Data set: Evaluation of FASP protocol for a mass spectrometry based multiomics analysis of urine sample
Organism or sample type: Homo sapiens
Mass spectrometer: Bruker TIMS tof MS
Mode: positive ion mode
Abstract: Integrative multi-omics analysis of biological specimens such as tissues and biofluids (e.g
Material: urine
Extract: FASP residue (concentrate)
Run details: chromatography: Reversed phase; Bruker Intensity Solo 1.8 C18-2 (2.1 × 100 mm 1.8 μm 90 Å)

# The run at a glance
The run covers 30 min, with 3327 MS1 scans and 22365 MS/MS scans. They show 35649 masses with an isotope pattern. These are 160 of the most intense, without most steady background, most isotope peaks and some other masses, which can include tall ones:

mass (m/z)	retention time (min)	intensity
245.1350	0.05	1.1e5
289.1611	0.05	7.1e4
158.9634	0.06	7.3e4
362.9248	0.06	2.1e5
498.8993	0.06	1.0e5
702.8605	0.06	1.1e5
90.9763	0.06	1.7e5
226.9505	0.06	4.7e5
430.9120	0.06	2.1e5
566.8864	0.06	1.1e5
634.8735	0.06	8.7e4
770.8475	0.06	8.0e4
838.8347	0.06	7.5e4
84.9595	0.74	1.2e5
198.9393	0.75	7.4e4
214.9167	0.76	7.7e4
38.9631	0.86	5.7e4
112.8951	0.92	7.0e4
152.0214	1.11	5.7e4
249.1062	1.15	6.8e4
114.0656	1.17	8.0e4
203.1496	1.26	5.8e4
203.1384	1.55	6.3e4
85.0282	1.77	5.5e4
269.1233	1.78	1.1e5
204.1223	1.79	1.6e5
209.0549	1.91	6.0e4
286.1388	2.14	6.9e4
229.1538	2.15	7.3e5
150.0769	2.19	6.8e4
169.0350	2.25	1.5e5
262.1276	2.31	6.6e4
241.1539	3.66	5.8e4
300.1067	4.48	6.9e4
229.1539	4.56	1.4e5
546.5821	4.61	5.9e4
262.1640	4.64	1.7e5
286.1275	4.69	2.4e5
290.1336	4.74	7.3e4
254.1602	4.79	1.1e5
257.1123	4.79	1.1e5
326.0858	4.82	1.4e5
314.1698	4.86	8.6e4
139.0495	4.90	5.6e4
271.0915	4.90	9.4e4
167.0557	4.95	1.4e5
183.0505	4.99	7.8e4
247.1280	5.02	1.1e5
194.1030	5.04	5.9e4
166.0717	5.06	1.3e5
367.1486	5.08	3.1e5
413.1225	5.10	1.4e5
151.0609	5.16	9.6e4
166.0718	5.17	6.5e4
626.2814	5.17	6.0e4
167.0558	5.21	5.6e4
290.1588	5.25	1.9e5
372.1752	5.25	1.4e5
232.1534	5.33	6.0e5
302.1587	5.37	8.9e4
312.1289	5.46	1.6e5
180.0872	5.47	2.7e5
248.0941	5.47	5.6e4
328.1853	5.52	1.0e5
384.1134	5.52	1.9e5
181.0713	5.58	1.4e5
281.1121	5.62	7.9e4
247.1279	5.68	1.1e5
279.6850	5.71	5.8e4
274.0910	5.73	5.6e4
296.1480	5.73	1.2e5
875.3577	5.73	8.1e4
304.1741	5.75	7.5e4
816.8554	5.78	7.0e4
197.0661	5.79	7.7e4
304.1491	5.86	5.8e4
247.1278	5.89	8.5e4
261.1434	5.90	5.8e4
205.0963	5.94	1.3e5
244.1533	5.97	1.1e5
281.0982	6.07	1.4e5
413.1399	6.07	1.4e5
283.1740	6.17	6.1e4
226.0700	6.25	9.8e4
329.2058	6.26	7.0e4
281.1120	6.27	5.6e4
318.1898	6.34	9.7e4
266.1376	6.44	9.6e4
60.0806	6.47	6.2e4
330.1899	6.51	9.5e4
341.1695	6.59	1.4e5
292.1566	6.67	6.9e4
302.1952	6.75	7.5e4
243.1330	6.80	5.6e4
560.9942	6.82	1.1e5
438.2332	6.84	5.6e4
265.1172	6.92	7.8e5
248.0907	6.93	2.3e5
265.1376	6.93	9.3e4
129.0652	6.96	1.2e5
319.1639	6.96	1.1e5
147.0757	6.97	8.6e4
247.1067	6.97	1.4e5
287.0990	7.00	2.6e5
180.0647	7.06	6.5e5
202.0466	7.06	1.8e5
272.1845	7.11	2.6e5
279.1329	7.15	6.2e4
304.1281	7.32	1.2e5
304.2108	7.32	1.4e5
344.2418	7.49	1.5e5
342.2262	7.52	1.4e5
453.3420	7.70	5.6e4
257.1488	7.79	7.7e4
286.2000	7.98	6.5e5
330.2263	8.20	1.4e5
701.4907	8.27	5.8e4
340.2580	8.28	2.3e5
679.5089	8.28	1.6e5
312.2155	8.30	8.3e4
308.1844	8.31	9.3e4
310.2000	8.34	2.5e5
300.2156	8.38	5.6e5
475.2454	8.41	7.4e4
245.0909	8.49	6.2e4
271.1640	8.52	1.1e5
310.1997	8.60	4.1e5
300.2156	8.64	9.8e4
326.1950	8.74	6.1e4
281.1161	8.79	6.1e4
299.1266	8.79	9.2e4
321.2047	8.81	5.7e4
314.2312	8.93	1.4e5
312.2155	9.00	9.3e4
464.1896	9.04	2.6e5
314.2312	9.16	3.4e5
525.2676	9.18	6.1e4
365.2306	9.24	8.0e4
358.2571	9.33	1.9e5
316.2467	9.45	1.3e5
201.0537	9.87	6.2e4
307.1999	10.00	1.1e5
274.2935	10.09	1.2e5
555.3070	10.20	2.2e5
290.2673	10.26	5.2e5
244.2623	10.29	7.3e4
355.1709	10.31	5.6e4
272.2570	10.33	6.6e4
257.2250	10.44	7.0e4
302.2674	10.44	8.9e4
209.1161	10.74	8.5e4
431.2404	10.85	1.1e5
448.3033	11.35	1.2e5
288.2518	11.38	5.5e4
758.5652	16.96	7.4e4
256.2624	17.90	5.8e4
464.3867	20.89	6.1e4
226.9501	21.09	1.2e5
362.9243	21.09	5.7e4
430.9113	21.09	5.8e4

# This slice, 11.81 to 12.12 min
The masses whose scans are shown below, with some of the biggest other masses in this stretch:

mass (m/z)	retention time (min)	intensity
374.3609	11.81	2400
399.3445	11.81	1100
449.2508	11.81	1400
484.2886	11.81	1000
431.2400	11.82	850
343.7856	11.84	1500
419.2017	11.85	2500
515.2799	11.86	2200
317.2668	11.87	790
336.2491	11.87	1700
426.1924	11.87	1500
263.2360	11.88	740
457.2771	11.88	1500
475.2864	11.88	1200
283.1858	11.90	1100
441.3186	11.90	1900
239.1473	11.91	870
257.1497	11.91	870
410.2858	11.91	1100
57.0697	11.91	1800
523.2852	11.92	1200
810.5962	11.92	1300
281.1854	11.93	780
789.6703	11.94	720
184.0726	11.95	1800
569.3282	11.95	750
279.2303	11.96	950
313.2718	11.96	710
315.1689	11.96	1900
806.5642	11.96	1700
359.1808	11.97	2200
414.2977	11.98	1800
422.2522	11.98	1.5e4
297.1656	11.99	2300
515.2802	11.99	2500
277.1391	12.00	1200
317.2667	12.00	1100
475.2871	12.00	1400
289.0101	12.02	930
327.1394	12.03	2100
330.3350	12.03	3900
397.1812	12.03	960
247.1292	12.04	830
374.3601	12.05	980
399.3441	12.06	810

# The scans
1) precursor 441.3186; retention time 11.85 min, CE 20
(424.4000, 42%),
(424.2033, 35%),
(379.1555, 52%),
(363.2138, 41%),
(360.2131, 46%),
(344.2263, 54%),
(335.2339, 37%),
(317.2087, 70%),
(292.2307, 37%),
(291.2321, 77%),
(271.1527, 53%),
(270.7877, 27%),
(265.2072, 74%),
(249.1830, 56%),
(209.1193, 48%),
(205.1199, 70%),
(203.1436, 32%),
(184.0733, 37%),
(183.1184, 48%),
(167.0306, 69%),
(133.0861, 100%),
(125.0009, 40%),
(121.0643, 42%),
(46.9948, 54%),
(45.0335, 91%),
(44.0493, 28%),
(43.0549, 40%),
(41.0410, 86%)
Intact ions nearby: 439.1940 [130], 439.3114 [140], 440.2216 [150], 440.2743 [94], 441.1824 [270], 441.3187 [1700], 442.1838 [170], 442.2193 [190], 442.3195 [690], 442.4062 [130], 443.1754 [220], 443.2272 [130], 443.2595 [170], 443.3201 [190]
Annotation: Low-mass fragments fit 121.0643 C8H9O+, 45.0335 C2H5O+, 44.0493 C2H6N+.

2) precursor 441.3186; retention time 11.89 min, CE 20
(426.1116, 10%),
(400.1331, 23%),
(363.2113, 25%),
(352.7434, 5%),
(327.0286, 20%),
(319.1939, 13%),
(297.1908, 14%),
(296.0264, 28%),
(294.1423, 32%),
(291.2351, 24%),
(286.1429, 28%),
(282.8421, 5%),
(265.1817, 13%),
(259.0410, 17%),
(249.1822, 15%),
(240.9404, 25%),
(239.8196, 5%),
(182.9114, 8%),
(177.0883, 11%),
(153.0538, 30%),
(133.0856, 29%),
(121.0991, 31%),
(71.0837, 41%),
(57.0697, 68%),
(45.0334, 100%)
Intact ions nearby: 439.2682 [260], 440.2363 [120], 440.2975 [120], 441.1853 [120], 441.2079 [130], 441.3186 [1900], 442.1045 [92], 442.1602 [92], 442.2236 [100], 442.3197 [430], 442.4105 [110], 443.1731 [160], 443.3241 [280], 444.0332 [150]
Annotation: Low-mass fragments fit 153.0538 C8H9O3+, 133.0856 C6H13O3+, 57.0697 C4H9+, 45.0334 C2H5O+. Commonly read as 133.0856 (polyethylene glycol unit), though other structures fit.

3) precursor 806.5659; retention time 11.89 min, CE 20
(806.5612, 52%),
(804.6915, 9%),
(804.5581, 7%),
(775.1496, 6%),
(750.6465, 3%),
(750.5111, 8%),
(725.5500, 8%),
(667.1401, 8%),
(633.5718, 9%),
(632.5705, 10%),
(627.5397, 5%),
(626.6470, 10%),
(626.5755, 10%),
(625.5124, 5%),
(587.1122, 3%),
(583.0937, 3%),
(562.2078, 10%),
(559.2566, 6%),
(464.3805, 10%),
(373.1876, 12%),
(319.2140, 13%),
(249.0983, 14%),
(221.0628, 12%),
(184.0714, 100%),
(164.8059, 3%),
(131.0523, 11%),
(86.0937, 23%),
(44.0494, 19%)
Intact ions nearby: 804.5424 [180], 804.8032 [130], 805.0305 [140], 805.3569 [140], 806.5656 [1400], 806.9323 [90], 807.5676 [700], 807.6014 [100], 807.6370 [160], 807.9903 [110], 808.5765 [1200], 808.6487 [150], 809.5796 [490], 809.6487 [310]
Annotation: Lipid: PC 38:6 (C46H80NO8P, [M+H]+).
Annotated peaks:
  625.5124 C34H74O7P+
  373.1876 C21H27NO5+•
  319.2140 C19H29NO3+•
  249.0983 C13H15NO4+•
  44.0494 C2H6N+

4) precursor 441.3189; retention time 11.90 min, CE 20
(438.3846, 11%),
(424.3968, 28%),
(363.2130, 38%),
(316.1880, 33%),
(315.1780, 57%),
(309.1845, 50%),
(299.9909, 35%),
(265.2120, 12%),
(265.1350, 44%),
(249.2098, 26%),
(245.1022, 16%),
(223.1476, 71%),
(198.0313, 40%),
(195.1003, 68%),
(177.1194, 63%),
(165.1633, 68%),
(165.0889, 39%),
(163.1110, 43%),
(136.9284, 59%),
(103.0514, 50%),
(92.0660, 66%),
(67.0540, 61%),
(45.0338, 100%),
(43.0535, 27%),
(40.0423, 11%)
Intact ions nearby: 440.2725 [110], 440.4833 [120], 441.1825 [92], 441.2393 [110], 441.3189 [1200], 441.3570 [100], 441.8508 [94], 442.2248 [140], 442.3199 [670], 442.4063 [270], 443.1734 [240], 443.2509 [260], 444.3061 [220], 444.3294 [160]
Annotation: Tentative formulas, best first: C25H45O6+, score 0.54. Top candidate: [M+H]+ of C25H44O6. Assuming C25H45O6+: fragments: 315.1780 C16H27O6+, 223.1476 C17H19+, 195.1003 C11H15O3+, 165.1633 C12H21+, 163.1110 C11H15O+, 67.0540 C5H7+, 45.0338 C2H5O+, 43.0535 C3H7+.

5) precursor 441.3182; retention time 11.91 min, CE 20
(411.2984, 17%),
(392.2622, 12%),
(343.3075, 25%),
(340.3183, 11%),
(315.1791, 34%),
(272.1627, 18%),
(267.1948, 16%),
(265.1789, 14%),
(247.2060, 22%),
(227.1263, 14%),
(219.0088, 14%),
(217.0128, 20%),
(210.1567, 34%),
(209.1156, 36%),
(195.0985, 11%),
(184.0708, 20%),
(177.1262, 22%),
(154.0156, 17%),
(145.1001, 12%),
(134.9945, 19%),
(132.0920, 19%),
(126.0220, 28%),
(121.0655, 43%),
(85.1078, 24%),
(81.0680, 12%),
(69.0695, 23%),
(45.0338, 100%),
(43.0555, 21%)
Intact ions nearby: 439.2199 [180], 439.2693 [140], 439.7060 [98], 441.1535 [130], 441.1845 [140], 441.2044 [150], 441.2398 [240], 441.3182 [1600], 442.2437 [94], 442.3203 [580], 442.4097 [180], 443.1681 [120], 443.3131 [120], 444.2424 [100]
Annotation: Low-mass fragments fit 145.1001 C11H13+, 69.0695 C5H9+, 45.0338 C2H5O+.

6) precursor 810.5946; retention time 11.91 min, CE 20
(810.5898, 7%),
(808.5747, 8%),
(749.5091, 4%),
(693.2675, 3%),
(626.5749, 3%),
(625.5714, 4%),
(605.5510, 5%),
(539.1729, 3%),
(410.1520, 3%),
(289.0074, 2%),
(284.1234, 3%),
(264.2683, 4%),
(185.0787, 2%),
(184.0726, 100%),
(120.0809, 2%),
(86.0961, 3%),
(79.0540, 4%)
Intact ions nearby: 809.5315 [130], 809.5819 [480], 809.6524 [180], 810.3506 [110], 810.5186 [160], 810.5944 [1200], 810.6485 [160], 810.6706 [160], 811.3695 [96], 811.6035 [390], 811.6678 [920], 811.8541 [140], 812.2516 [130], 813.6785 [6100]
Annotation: Fragments are those of a phosphatidylcholine. Mass fits PC 38:4, C46H84NO8P, as [M+H]+. Sum composition; the individual chains are not resolved.
Annotated peaks:
  810.5898 C46H85NO8P+ (precursor)
  184.0726 C5H15NO4P+
  79.0540 C6H7+

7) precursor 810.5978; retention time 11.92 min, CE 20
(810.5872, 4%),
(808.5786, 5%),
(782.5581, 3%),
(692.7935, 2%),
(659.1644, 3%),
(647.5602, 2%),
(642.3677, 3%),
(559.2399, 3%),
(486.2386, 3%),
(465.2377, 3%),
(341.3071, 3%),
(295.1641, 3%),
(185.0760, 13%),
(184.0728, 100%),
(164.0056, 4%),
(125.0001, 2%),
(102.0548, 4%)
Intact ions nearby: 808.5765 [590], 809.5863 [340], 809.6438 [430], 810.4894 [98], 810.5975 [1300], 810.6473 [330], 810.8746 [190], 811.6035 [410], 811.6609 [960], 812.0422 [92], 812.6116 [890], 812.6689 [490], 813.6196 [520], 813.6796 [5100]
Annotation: Level 3: PC 38:4 | C46H84NO8P | [M+H]+.
Annotated peaks:
  184.0728 C5H15NO4P+

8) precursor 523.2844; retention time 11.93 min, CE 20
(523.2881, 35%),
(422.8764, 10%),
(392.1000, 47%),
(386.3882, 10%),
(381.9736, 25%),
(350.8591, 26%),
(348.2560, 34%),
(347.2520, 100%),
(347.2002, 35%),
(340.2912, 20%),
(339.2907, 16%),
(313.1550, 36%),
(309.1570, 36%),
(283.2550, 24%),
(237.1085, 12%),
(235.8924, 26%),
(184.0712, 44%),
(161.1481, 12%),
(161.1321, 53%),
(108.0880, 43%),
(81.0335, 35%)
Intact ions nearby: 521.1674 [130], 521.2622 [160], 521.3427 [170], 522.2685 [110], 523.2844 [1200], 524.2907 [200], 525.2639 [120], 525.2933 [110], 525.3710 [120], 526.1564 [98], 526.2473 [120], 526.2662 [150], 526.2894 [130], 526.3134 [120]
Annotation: Mass differences fit C6H8O6 to 347.2520. Low-mass fragments fit 161.1321 C12H17+, 81.0335 C5H5O+.

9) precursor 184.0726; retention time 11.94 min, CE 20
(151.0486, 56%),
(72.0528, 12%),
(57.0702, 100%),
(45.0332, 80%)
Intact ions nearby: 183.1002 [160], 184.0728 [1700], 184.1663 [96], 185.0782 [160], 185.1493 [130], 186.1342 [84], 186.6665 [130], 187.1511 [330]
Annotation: Ion formula C5H15NO4P+; adduct and structure open. May be an in-source fragment.
Annotated peaks:
  57.0702 C4H9+
  45.0332 C2H5O+

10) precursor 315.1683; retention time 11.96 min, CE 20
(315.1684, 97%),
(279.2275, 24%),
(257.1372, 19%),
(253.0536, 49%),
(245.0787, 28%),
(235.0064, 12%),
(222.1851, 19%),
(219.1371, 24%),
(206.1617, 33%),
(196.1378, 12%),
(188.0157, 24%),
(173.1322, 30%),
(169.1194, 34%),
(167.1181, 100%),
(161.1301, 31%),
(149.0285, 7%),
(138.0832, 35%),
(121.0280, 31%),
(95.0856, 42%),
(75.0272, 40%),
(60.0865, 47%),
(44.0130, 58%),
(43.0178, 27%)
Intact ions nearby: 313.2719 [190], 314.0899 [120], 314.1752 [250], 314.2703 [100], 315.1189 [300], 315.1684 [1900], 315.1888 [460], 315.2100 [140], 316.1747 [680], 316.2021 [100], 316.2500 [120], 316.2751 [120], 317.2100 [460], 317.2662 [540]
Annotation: Low-mass fragments fit 173.1322 C13H17+, 95.0856 C7H11+, 43.0178 C2H3O+.

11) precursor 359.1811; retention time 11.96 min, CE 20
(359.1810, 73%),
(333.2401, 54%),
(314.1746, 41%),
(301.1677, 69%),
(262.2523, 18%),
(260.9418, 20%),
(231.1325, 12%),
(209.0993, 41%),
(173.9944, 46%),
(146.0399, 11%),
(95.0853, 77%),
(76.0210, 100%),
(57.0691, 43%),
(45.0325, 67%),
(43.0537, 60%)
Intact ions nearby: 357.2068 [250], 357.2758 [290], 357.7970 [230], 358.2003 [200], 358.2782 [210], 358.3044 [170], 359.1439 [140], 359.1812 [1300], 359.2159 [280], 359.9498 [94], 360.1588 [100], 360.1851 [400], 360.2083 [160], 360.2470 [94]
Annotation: Low-mass fragments fit 95.0853 C7H11+, 57.0691 C4H9+, 43.0537 C3H7+.

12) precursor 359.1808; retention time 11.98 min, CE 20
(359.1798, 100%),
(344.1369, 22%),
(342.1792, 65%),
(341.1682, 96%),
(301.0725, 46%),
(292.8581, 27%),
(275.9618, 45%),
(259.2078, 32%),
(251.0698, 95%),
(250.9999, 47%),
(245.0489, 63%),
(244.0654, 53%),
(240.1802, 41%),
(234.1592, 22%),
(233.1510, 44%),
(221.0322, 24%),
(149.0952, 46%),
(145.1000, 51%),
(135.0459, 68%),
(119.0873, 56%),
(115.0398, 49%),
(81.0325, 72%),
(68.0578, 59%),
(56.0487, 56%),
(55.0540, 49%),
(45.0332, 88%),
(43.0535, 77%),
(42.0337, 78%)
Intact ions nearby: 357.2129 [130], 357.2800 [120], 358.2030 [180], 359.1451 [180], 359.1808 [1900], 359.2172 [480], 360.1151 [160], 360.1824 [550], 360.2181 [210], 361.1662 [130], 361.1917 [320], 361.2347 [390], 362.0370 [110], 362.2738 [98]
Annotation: Low-mass fragments fit 149.0952 C10H13O+, 56.0487 C3H6N+, 55.0540 C4H7+, 45.0332 C2H5O+, 43.0535 C3H7+, 42.0337 C2H4N+.

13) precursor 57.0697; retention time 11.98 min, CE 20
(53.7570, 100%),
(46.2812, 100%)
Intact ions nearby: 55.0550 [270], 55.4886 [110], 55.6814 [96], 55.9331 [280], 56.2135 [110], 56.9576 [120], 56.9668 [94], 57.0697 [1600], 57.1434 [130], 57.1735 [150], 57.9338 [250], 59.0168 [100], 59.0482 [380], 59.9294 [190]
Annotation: Best ion formula, uncertain: C4H9+. May be an in-source fragment.

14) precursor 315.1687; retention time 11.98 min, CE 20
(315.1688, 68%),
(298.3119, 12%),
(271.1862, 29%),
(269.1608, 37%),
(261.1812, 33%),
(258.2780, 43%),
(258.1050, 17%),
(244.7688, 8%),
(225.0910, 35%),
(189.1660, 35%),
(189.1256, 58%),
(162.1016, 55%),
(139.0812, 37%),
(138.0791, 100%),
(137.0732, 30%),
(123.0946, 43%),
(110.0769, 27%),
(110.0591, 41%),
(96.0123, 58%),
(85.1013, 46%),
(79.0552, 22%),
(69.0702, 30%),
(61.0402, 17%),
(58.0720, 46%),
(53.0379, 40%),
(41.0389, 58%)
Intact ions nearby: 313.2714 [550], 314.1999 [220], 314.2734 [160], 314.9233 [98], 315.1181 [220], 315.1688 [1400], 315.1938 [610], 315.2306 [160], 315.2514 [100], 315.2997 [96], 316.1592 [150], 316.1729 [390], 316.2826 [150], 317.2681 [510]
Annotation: Best ion formula, uncertain: C18H23N2O3+. The spectrum may be mixed.

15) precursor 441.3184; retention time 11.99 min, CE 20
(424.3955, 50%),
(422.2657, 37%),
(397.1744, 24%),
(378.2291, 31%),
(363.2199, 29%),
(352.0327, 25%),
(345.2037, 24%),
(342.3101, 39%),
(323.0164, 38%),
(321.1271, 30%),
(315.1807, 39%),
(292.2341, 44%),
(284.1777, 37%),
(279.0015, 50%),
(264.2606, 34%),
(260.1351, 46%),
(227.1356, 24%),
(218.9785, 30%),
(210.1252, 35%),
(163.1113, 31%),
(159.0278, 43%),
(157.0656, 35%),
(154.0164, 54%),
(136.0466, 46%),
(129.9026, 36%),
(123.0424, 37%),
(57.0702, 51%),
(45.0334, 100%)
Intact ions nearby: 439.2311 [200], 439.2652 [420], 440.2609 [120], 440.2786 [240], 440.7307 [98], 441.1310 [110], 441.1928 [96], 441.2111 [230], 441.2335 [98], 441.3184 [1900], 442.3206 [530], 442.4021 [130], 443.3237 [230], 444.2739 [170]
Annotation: Low-mass fragments fit 163.1113 C11H15O+, 57.0702 C4H9+, 45.0334 C2H5O+.

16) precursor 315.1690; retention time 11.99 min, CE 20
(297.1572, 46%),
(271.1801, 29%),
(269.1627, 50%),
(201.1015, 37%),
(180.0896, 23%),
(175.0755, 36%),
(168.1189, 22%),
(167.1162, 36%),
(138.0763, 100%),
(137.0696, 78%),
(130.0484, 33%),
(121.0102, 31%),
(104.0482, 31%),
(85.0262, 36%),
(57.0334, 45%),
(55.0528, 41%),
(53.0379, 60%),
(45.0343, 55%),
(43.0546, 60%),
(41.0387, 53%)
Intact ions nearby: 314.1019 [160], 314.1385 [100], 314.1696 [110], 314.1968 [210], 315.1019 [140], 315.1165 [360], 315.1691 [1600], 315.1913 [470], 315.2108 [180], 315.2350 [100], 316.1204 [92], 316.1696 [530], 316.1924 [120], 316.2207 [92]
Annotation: Mass differences fit CO2 to 271.1801, CH2O2 to 269.1627. Low-mass fragments fit 57.0334 C3H5O+, 53.0379 C4H5+, 43.0546 C3H7+, 41.0387 C3H5+.

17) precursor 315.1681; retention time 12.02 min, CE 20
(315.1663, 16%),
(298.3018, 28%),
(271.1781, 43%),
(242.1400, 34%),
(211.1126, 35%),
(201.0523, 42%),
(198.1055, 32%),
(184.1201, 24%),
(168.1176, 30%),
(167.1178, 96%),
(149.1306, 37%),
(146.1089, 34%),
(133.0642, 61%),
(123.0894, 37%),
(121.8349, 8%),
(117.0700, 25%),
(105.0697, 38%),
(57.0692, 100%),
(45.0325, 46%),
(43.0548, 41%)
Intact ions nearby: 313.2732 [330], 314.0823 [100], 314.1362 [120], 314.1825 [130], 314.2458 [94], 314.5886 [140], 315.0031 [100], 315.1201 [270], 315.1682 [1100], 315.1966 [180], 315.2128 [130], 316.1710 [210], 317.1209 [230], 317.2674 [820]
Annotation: Mass differences fit CO2 to 271.1781. Low-mass fragments fit 167.1178 C9H15N2O+, 117.0700 C9H9+, 105.0697 C8H9+, 57.0692 C4H9+. Tentative formulas, best first: C18H23N2O3+, score 0.25. The spectrum may be mixed.

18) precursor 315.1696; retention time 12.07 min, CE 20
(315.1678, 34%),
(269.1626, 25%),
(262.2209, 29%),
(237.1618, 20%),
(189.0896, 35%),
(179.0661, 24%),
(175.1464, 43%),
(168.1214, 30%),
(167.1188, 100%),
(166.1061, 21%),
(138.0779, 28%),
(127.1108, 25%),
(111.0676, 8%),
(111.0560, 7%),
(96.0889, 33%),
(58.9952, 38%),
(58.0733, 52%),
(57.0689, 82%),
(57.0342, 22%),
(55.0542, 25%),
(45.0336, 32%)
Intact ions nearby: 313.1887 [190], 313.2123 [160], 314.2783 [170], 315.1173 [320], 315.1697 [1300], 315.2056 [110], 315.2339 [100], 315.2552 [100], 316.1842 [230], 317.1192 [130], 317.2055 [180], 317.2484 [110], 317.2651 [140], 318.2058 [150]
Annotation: Low-mass fragments fit 55.0542 C4H7+, 45.0336 C2H5O+.

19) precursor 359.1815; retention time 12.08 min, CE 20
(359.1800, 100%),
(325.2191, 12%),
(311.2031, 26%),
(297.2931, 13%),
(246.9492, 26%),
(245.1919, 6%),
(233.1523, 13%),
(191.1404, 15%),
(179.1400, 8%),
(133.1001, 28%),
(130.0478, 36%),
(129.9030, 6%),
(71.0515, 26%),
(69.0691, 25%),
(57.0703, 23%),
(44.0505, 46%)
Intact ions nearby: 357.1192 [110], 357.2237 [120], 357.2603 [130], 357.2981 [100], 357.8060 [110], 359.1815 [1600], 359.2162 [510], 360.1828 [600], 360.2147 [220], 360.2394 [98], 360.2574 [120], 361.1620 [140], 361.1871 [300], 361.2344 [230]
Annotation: Low-mass fragments fit 133.1001 C10H13+, 69.0691 C5H9+.

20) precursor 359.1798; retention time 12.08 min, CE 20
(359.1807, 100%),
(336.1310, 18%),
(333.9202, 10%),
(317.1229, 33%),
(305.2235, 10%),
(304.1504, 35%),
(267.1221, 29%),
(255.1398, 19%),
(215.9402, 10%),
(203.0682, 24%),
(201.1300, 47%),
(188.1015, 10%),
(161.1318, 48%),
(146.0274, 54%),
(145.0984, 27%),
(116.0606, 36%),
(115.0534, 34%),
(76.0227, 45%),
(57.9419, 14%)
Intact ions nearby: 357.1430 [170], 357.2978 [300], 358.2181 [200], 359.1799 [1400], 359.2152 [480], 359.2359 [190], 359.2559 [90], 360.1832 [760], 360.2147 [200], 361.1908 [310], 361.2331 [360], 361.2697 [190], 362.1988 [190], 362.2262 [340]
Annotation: Low-mass fragments fit 161.1318 C12H17+, 115.0534 C9H7+.

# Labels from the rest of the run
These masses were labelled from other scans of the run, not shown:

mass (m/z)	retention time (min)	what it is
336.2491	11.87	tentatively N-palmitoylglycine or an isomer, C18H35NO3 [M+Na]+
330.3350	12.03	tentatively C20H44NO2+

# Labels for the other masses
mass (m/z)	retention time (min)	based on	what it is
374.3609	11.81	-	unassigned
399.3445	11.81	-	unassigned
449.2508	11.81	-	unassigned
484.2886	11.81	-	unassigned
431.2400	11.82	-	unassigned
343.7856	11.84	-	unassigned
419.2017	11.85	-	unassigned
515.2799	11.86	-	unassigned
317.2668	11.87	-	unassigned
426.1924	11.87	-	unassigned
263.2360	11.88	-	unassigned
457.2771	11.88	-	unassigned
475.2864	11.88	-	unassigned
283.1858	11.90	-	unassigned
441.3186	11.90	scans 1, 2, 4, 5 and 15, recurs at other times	unassigned (perhaps background, or a peak's tail)
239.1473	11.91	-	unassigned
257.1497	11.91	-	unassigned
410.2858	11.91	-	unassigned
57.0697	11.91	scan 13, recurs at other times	tentatively C4H9+ (perhaps background, or a peak's tail)
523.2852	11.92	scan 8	unassigned
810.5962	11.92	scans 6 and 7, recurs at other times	PC 38:4, C46H84NO8P [M+H]+ (perhaps background, or a peak's tail)
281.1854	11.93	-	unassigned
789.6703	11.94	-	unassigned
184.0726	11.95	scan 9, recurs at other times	probably C5H15NO4P+ (perhaps background, or a peak's tail)
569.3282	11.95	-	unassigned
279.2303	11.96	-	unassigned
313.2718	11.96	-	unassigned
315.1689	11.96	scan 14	tentatively C18H23N2O3+ (the spectrum may be mixed)
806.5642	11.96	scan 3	PC 38:6, C46H80NO8P [M+H]+
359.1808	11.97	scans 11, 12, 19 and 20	unassigned
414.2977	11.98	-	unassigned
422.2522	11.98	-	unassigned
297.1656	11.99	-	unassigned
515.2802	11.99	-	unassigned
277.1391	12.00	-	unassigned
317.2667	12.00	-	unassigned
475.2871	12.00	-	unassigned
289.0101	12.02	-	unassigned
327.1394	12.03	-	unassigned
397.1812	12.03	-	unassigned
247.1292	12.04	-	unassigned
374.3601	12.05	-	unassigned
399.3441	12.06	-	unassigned